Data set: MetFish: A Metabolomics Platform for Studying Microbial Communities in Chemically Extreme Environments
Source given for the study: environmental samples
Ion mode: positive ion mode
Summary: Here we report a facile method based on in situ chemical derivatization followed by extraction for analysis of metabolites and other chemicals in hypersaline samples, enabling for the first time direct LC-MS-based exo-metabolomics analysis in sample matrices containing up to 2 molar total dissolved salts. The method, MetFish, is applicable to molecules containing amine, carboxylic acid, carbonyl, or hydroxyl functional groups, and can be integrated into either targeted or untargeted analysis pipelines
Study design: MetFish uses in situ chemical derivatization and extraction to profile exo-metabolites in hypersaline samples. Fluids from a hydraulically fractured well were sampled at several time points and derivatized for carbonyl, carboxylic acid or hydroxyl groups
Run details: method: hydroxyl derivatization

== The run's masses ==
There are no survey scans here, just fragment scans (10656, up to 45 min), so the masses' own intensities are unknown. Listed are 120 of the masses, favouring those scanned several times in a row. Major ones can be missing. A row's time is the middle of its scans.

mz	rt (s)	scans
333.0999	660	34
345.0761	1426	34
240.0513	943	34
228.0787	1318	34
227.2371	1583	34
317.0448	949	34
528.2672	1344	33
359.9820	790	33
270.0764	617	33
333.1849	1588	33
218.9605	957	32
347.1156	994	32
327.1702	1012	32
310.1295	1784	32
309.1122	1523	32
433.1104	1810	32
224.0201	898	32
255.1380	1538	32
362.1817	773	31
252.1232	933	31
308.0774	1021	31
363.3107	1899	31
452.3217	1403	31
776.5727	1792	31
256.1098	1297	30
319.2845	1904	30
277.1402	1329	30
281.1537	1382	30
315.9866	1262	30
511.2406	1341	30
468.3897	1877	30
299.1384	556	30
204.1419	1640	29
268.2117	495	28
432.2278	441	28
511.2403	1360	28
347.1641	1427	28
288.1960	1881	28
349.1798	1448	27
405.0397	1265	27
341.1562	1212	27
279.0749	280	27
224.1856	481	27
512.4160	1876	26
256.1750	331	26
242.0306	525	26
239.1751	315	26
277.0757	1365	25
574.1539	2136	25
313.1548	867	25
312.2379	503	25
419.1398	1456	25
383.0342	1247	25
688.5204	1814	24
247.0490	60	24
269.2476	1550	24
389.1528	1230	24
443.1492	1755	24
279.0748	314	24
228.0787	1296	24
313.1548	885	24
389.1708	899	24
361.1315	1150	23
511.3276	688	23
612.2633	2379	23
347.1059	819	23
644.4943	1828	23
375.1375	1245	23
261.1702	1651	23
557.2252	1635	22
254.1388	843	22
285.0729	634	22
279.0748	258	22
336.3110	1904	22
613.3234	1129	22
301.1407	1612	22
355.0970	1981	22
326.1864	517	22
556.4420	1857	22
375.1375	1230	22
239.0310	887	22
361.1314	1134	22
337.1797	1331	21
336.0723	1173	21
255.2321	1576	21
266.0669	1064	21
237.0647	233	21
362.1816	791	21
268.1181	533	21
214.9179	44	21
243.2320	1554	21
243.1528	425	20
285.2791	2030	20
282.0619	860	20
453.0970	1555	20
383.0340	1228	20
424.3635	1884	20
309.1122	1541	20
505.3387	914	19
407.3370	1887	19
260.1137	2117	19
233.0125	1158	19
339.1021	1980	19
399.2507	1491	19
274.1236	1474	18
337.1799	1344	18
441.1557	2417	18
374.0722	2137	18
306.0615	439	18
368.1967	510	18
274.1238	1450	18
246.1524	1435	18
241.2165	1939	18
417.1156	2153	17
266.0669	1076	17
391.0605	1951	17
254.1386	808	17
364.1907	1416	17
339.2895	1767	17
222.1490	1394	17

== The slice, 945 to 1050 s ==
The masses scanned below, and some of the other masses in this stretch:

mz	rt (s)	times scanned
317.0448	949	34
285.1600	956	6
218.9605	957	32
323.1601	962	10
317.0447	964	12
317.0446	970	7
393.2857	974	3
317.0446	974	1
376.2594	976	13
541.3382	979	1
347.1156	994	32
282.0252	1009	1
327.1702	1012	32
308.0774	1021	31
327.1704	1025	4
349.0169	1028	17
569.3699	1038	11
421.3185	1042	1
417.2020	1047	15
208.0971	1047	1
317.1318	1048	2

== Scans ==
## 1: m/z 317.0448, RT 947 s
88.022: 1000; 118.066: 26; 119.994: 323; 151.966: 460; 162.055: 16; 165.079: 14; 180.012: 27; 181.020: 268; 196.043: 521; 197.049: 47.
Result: Tentative formulas, best first: C11H13N2O7S+, score 0.25.

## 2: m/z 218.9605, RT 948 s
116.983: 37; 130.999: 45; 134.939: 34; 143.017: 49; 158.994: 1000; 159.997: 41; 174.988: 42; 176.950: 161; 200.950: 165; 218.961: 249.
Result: Best ion formula, uncertain: C7H7O2S3+. Confidence 0.67.
Annotated peaks: 130.999 = C5H7S2+ loss of C2O2S; 143.017 = C6H7O2S+ loss of CS2; 158.994 = C6H7OS2+ loss of COS; 174.988 = C6H7O2S2+ loss of CS; 176.950 = C5H5OS3+ loss of C2H2O; 200.950 = C7H5OS3+ loss of H2O; 218.961 = C7H7O2S3+ precursor
Ranked candidates for C7H6O2S3 [M+H]+: CC(=O)c1sc(=S)sc1C(C)=O (in silico) (0.12); none of these (0.88)

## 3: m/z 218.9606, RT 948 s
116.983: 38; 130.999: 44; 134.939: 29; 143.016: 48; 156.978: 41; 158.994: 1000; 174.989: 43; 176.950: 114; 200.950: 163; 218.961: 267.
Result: Best ion formula, uncertain: C7H7O2S3+. Confidence 0.67.
Annotated peaks: 130.999 = C5H7S2+ loss of C2O2S; 143.016 = C6H7O2S+ loss of CS2; 156.978 = C6H5OS2+ loss of CH2OS; 158.994 = C6H7OS2+ loss of COS; 174.989 = C6H7O2S2+ loss of CS; 176.950 = C5H5OS3+ loss of C2H2O; 200.950 = C7H5OS3+ loss of H2O; 218.961 = C7H7O2S3+ precursor
Ranked candidates for C7H6O2S3 [M+H]+: CC(=O)c1sc(=S)sc1C(C)=O (in silico) (0.12); none of these (0.88)

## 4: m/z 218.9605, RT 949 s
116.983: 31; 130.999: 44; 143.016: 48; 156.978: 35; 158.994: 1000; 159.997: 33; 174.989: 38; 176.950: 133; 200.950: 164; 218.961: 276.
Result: Best ion formula, uncertain: C7H7O2S3+. Confidence 0.67.
Annotated peaks: 130.999 = C5H7S2+ loss of C2O2S; 143.016 = C6H7O2S+ loss of CS2; 158.994 = C6H7OS2+ loss of COS; 176.950 = C5H5OS3+ loss of C2H2O; 200.950 = C7H5OS3+ loss of H2O; 218.961 = C7H7O2S3+ precursor
Ranked candidates for C7H6O2S3 [M+H]+: CC(=O)c1sc(=S)sc1C(C)=O (in silico) (0.12); none of these (0.88)

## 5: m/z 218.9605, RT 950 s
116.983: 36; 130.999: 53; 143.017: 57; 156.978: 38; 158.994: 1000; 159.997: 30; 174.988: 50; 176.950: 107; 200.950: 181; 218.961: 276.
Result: Best ion formula, uncertain: C7H7O2S3+. Confidence 0.67.
Annotated peaks: 130.999 = C5H7S2+ loss of C2O2S; 143.017 = C6H7O2S+ loss of CS2; 158.994 = C6H7OS2+ loss of COS; 174.988 = C6H7O2S2+ loss of CS; 176.950 = C5H5OS3+ loss of C2H2O; 200.950 = C7H5OS3+ loss of H2O; 218.961 = C7H7O2S3+ precursor
Ranked candidates for C7H6O2S3 [M+H]+: CC(=O)c1sc(=S)sc1C(C)=O (in silico) (0.12); none of these (0.88)

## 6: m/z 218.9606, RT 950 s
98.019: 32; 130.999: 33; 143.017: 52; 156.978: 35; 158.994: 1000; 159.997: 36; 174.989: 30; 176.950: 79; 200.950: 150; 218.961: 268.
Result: Best ion formula, uncertain: C7H7O2S3+. Confidence 0.67.
Annotated peaks: 143.017 = C6H7O2S+ loss of CS2; 158.994 = C6H7OS2+ loss of COS; 176.950 = C5H5OS3+ loss of C2H2O; 200.950 = C7H5OS3+ loss of H2O; 218.961 = C7H7O2S3+ precursor
Ranked candidates for C7H6O2S3 [M+H]+: CC(=O)c1sc(=S)sc1C(C)=O (in silico) (0.12); none of these (0.88)

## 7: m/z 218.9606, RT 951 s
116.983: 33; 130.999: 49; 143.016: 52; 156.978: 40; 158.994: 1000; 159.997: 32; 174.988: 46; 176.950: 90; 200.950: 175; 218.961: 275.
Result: Best ion formula, uncertain: C7H7O2S3+. Confidence 0.67.
Annotated peaks: 130.999 = C5H7S2+ loss of C2O2S; 143.016 = C6H7O2S+ loss of CS2; 158.994 = C6H7OS2+ loss of COS; 174.988 = C6H7O2S2+ loss of CS; 176.950 = C5H5OS3+ loss of C2H2O; 200.950 = C7H5OS3+ loss of H2O; 218.961 = C7H7O2S3+ precursor
Ranked candidates for C7H6O2S3 [M+H]+: CC(=O)c1sc(=S)sc1C(C)=O (in silico) (0.12); none of these (0.88)

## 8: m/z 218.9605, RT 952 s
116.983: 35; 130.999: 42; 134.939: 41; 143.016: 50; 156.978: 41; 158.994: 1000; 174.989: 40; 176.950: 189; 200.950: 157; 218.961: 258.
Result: Best ion formula, uncertain: C7H7O2S3+. Confidence 0.67.
Annotated peaks: 130.999 = C5H7S2+ loss of C2O2S; 134.939 = C3H3S3+ loss of C4H4O2; 143.016 = C6H7O2S+ loss of CS2; 156.978 = C6H5OS2+ loss of CH2OS; 158.994 = C6H7OS2+ loss of COS; 176.950 = C5H5OS3+ loss of C2H2O; 200.950 = C7H5OS3+ loss of H2O; 218.961 = C7H7O2S3+ precursor
Ranked candidates for C7H6O2S3 [M+H]+: CC(=O)c1sc(=S)sc1C(C)=O (in silico) (0.12); none of these (0.88)

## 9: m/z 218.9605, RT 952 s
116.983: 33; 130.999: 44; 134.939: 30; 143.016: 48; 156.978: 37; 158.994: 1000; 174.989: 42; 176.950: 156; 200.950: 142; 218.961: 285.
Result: Best ion formula, uncertain: C7H7O2S3+. Confidence 0.67.
Annotated peaks: 130.999 = C5H7S2+ loss of C2O2S; 143.016 = C6H7O2S+ loss of CS2; 158.994 = C6H7OS2+ loss of COS; 174.989 = C6H7O2S2+ loss of CS; 176.950 = C5H5OS3+ loss of C2H2O; 200.950 = C7H5OS3+ loss of H2O; 218.961 = C7H7O2S3+ precursor
Ranked candidates for C7H6O2S3 [M+H]+: CC(=O)c1sc(=S)sc1C(C)=O (in silico) (0.12); none of these (0.88)

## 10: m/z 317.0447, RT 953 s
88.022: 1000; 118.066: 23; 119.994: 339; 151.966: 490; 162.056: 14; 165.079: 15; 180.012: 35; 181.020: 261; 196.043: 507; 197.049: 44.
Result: Tentative formulas, best first: C11H13N2O7S+, score 0.08.

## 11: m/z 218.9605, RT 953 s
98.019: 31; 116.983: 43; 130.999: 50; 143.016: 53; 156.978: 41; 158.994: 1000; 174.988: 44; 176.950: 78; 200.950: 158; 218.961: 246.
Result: Best ion formula, uncertain: C7H7O2S3+. Confidence 0.67.
Annotated peaks: 116.983 = C4H5S2+; 130.999 = C5H7S2+ loss of C2O2S; 143.016 = C6H7O2S+ loss of CS2; 156.978 = C6H5OS2+ loss of CH2OS; 158.994 = C6H7OS2+ loss of COS; 174.988 = C6H7O2S2+ loss of CS; 176.950 = C5H5OS3+ loss of C2H2O; 200.950 = C7H5OS3+ loss of H2O; 218.961 = C7H7O2S3+ precursor
Ranked candidates for C7H6O2S3 [M+H]+: CC(=O)c1sc(=S)sc1C(C)=O (in silico) (0.12); none of these (0.88)

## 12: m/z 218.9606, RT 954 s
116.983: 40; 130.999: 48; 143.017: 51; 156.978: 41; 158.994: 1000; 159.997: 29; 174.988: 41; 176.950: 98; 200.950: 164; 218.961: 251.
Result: Best ion formula, uncertain: C7H7O2S3+. Confidence 0.67.
Annotated peaks: 130.999 = C5H7S2+ loss of C2O2S; 143.017 = C6H7O2S+ loss of CS2; 156.978 = C6H5OS2+ loss of CH2OS; 158.994 = C6H7OS2+ loss of COS; 174.988 = C6H7O2S2+ loss of CS; 176.950 = C5H5OS3+ loss of C2H2O; 200.950 = C7H5OS3+ loss of H2O; 218.961 = C7H7O2S3+ precursor
Ranked candidates for C7H6O2S3 [M+H]+: CC(=O)c1sc(=S)sc1C(C)=O (in silico) (0.12); none of these (0.88)

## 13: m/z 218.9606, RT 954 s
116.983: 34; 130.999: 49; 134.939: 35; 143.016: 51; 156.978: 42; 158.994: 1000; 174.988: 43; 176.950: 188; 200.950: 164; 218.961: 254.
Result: Best ion formula, uncertain: C7H7O2S3+. Confidence 0.67.
Annotated peaks: 130.999 = C5H7S2+ loss of C2O2S; 143.016 = C6H7O2S+ loss of CS2; 156.978 = C6H5OS2+ loss of CH2OS; 158.994 = C6H7OS2+ loss of COS; 174.988 = C6H7O2S2+ loss of CS; 176.950 = C5H5OS3+ loss of C2H2O; 200.950 = C7H5OS3+ loss of H2O; 218.961 = C7H7O2S3+ precursor
Ranked candidates for C7H6O2S3 [M+H]+: CC(=O)c1sc(=S)sc1C(C)=O (in silico) (0.12); none of these (0.88)

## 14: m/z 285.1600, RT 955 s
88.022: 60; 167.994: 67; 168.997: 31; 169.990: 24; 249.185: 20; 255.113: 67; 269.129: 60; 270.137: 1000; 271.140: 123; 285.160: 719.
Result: Best ion formula, uncertain: C17H21N2O2+. This spectrum alone may not be enough to confirm it. Confidence 0.67.
Annotated peaks: 270.137 = C16H18N2O2+•; 285.160 = C17H21N2O2+ precursor

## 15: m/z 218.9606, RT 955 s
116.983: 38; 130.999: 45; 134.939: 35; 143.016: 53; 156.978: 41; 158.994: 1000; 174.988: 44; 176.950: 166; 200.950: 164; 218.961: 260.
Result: Best ion formula, uncertain: C7H7O2S3+. Confidence 0.67.
Annotated peaks: 130.999 = C5H7S2+ loss of C2O2S; 143.016 = C6H7O2S+ loss of CS2; 156.978 = C6H5OS2+ loss of CH2OS; 158.994 = C6H7OS2+ loss of COS; 174.988 = C6H7O2S2+ loss of CS; 176.950 = C5H5OS3+ loss of C2H2O; 200.950 = C7H5OS3+ loss of H2O; 218.961 = C7H7O2S3+ precursor
Ranked candidates for C7H6O2S3 [M+H]+: CC(=O)c1sc(=S)sc1C(C)=O (in silico) (0.12); none of these (0.88)

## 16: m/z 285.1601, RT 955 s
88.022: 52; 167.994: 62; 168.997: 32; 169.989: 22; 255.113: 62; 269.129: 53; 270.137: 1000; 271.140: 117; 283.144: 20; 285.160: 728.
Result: Likely formula C17H20N2O2 ([M+H]+, ion C17H21N2O2+). Confidence 0.75.
Annotated peaks: 270.137 = C16H18N2O2+•; 285.160 = C17H21N2O2+ precursor

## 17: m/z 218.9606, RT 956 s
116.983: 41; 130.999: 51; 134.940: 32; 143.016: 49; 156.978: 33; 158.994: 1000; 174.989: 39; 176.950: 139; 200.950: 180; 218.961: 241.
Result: Best ion formula, uncertain: C7H7O2S3+. Confidence 0.67.
Annotated peaks: 116.983 = C4H5S2+; 130.999 = C5H7S2+ loss of C2O2S; 143.016 = C6H7O2S+ loss of CS2; 158.994 = C6H7OS2+ loss of COS; 176.950 = C5H5OS3+ loss of C2H2O; 200.950 = C7H5OS3+ loss of H2O; 218.961 = C7H7O2S3+ precursor
Ranked candidates for C7H6O2S3 [M+H]+: CC(=O)c1sc(=S)sc1C(C)=O (in silico) (0.12); none of these (0.88)

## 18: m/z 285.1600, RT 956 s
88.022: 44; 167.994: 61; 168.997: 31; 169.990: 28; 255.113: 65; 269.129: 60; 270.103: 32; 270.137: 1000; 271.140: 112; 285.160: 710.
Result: Likely formula C17H20N2O2 ([M+H]+, ion C17H21N2O2+). Confidence 0.74.
Annotated peaks: 269.129 = C16H17N2O2+ loss of CH4; 270.137 = C16H18N2O2+•; 285.160 = C17H21N2O2+ precursor

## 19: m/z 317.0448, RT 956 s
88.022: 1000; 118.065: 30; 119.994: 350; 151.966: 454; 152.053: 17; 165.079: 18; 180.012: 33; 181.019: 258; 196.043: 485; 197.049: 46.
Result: Best ion formula, uncertain: C14H14NaO5S+. This ion alone may not settle the call. Much of the strong signal is not assigned to this ion.

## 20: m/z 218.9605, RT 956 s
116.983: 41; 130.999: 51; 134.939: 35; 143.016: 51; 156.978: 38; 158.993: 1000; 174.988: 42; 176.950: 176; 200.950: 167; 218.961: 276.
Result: Best ion formula, uncertain: C7H7O2S3+. Confidence 0.67.
Annotated peaks: 116.983 = C4H5S2+; 130.999 = C5H7S2+ loss of C2O2S; 143.016 = C6H7O2S+ loss of CS2; 158.993 = C6H7OS2+ loss of COS; 174.988 = C6H7O2S2+ loss of CS; 176.950 = C5H5OS3+ loss of C2H2O; 200.950 = C7H5OS3+ loss of H2O; 218.961 = C7H7O2S3+ precursor
Ranked candidates for C7H6O2S3 [M+H]+: CC(=O)c1sc(=S)sc1C(C)=O (in silico) (0.12); none of these (0.88)

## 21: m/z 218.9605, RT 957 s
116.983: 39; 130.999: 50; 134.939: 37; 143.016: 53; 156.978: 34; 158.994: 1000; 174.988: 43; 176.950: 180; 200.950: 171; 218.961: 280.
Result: Best ion formula, uncertain: C7H7O2S3+. Confidence 0.67.
Annotated peaks: 130.999 = C5H7S2+ loss of C2O2S; 143.016 = C6H7O2S+ loss of CS2; 158.994 = C6H7OS2+ loss of COS; 174.988 = C6H7O2S2+ loss of CS; 176.950 = C5H5OS3+ loss of C2H2O; 200.950 = C7H5OS3+ loss of H2O; 218.961 = C7H7O2S3+ precursor
Ranked candidates for C7H6O2S3 [M+H]+: CC(=O)c1sc(=S)sc1C(C)=O (in silico) (0.12); none of these (0.88)

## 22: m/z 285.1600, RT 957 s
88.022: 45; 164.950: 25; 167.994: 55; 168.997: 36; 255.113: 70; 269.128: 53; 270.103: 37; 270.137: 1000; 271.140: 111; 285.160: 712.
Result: Likely formula C17H20N2O2 ([M+H]+, ion C17H21N2O2+). Confidence 0.74.
Annotated peaks: 270.137 = C16H18N2O2+•; 285.160 = C17H21N2O2+ precursor

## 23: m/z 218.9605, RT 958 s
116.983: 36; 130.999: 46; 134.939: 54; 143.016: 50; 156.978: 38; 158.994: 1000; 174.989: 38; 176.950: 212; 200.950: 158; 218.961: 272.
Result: Best ion formula, uncertain: C7H7O2S3+. Confidence 0.67.
Annotated peaks: 130.999 = C5H7S2+ loss of C2O2S; 134.939 = C3H3S3+ loss of C4H4O2; 143.016 = C6H7O2S+ loss of CS2; 158.994 = C6H7OS2+ loss of COS; 176.950 = C5H5OS3+ loss of C2H2O; 200.950 = C7H5OS3+ loss of H2O; 218.961 = C7H7O2S3+ precursor
Ranked candidates for C7H6O2S3 [M+H]+: CC(=O)c1sc(=S)sc1C(C)=O (in silico) (0.12); none of these (0.88)

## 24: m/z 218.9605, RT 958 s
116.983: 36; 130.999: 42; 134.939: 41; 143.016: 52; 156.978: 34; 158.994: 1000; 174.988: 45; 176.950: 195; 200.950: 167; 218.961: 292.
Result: Best ion formula, uncertain: C7H7O2S3+. Confidence 0.67.
Annotated peaks: 130.999 = C5H7S2+ loss of C2O2S; 134.939 = C3H3S3+ loss of C4H4O2; 143.016 = C6H7O2S+ loss of CS2; 158.994 = C6H7OS2+ loss of COS; 174.988 = C6H7O2S2+ loss of CS; 176.950 = C5H5OS3+ loss of C2H2O; 200.950 = C7H5OS3+ loss of H2O; 218.961 = C7H7O2S3+ precursor
Ranked candidates for C7H6O2S3 [M+H]+: CC(=O)c1sc(=S)sc1C(C)=O (in silico) (0.12); none of these (0.88)

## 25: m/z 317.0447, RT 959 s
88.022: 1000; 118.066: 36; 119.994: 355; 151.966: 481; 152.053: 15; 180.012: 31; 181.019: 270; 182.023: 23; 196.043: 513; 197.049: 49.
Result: Tentative formulas, best first: C11H13N2O7S+, score 0.35.

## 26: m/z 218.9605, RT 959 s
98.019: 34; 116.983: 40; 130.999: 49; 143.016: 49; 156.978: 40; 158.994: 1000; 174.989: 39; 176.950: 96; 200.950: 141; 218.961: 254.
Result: Best ion formula, uncertain: C7H7O2S3+. Confidence 0.67.
Annotated peaks: 116.983 = C4H5S2+; 130.999 = C5H7S2+ loss of C2O2S; 143.016 = C6H7O2S+ loss of CS2; 158.994 = C6H7OS2+ loss of COS; 176.950 = C5H5OS3+ loss of C2H2O; 200.950 = C7H5OS3+ loss of H2O; 218.961 = C7H7O2S3+ precursor
Ranked candidates for C7H6O2S3 [M+H]+: CC(=O)c1sc(=S)sc1C(C)=O (in silico) (0.12); none of these (0.88)

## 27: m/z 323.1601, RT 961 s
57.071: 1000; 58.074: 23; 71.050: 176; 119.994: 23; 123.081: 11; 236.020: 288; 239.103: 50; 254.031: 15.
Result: Tentative formulas, best first: C16H23N2O5+, score 0.34. By mass alone: 71.050 C4H7O+, 57.071 C4H9+.

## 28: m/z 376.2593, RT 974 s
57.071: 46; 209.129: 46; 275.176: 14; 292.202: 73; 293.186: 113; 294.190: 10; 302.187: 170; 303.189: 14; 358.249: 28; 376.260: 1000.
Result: [M+H]+ of C21H33N3O3, probably CC(C)(C)C(=O)Nc1cc(NC(=O)C(C)(C)C)cc(NC(=O)C(C)(C)C)c1. Confidence 0.76.
Annotated peaks: 57.071 = C4H9+ (*C(C)(C)C); 209.129 = C11H17N2O2+; 275.176 = C16H23N2O2+ (*c1cc(NC(=O)C(C)(C)C)cc(NC(=O)C(C)(C)C)c1); 302.187 = C17H24N3O2+ loss of C4H10O; 376.260 = C21H34N3O3+ precursor
Ranked candidates for C21H33N3O3 [M+H]+: CC(C)(C)C(=O)Nc1cc(NC(=O)C(C)(C)C)cc(NC(=O)C(C)(C)C)c1 (0.76); none of these (0.24)

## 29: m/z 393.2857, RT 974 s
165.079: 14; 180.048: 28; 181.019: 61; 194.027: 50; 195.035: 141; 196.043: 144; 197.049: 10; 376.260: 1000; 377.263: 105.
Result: Best ion formula, uncertain: C21H37N4O3+. This ion alone may not settle the call. Confidence 0.85.
Annotated peaks: 376.260 = C21H34N3O3+ loss of NH3

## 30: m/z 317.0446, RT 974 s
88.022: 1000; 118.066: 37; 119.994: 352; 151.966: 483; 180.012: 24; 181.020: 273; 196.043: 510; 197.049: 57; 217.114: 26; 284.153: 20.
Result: Tentative formulas, best first: C11H13N2O7S+, score 0.15.

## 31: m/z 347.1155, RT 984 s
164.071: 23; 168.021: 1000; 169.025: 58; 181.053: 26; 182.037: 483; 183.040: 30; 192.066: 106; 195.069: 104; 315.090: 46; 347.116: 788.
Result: Best ion formula, uncertain: C18H20ClN2O3+. Confidence 0.67.
Annotated peaks: 168.021 = C8H7ClNO+; 182.037 = C9H9ClNO+; 192.066 = C10H10NO3+; 195.069 = C10H12ClN2+; 315.090 = C17H16ClN2O2+ loss of CH4O; 347.116 = C18H20ClN2O3+ precursor

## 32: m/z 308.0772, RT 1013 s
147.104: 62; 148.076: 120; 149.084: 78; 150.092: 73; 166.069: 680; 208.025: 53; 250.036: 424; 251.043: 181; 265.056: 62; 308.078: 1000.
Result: Best ion formula, uncertain: C15H18NO2S2+. Confidence 0.66.
Annotated peaks: 148.076 = C9H10NO+; 149.084 = C9H11NO+•; 150.092 = C9H12NO+; 166.069 = C9H12NS+; 208.025 = C10H10NS2+; 250.036 = C12H12NOS2+ loss of C3H6O; 308.078 = C15H18NO2S2+ precursor

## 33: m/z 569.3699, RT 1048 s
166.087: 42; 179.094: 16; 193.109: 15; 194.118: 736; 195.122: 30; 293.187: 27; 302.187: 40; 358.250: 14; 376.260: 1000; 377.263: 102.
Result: Tentative formulas, best first: C32H49N4O5+, score 0.09.

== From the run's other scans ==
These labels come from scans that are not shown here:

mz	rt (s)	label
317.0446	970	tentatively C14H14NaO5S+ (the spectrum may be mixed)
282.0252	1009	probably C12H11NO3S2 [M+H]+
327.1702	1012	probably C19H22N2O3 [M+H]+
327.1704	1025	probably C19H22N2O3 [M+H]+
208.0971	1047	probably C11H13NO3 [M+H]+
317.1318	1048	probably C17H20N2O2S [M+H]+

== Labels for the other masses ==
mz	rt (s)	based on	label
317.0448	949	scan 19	tentatively C14H14NaO5S+ (the spectrum may be mixed)
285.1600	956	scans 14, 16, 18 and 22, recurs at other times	probably C17H20N2O2 [M+H]+ (perhaps background, or a peak's tail)
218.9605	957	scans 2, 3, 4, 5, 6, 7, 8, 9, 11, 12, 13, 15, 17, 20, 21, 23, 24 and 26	tentatively C7H7O2S3+
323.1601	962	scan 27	no label
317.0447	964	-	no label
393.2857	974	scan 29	tentatively C21H37N4O3+
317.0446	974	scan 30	no label
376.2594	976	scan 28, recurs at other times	likely CC(C)(C)C(=O)Nc1cc(NC(=O)C(C)(C)C)cc(NC(=O)C(C)(C)C)c1, C21H33N3O3 [M+H]+, usually a lab contaminant (perhaps background, or a peak's tail)
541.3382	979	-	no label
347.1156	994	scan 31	tentatively C18H20ClN2O3+
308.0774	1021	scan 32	tentatively C15H18NO2S2+
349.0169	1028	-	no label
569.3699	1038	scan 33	no label
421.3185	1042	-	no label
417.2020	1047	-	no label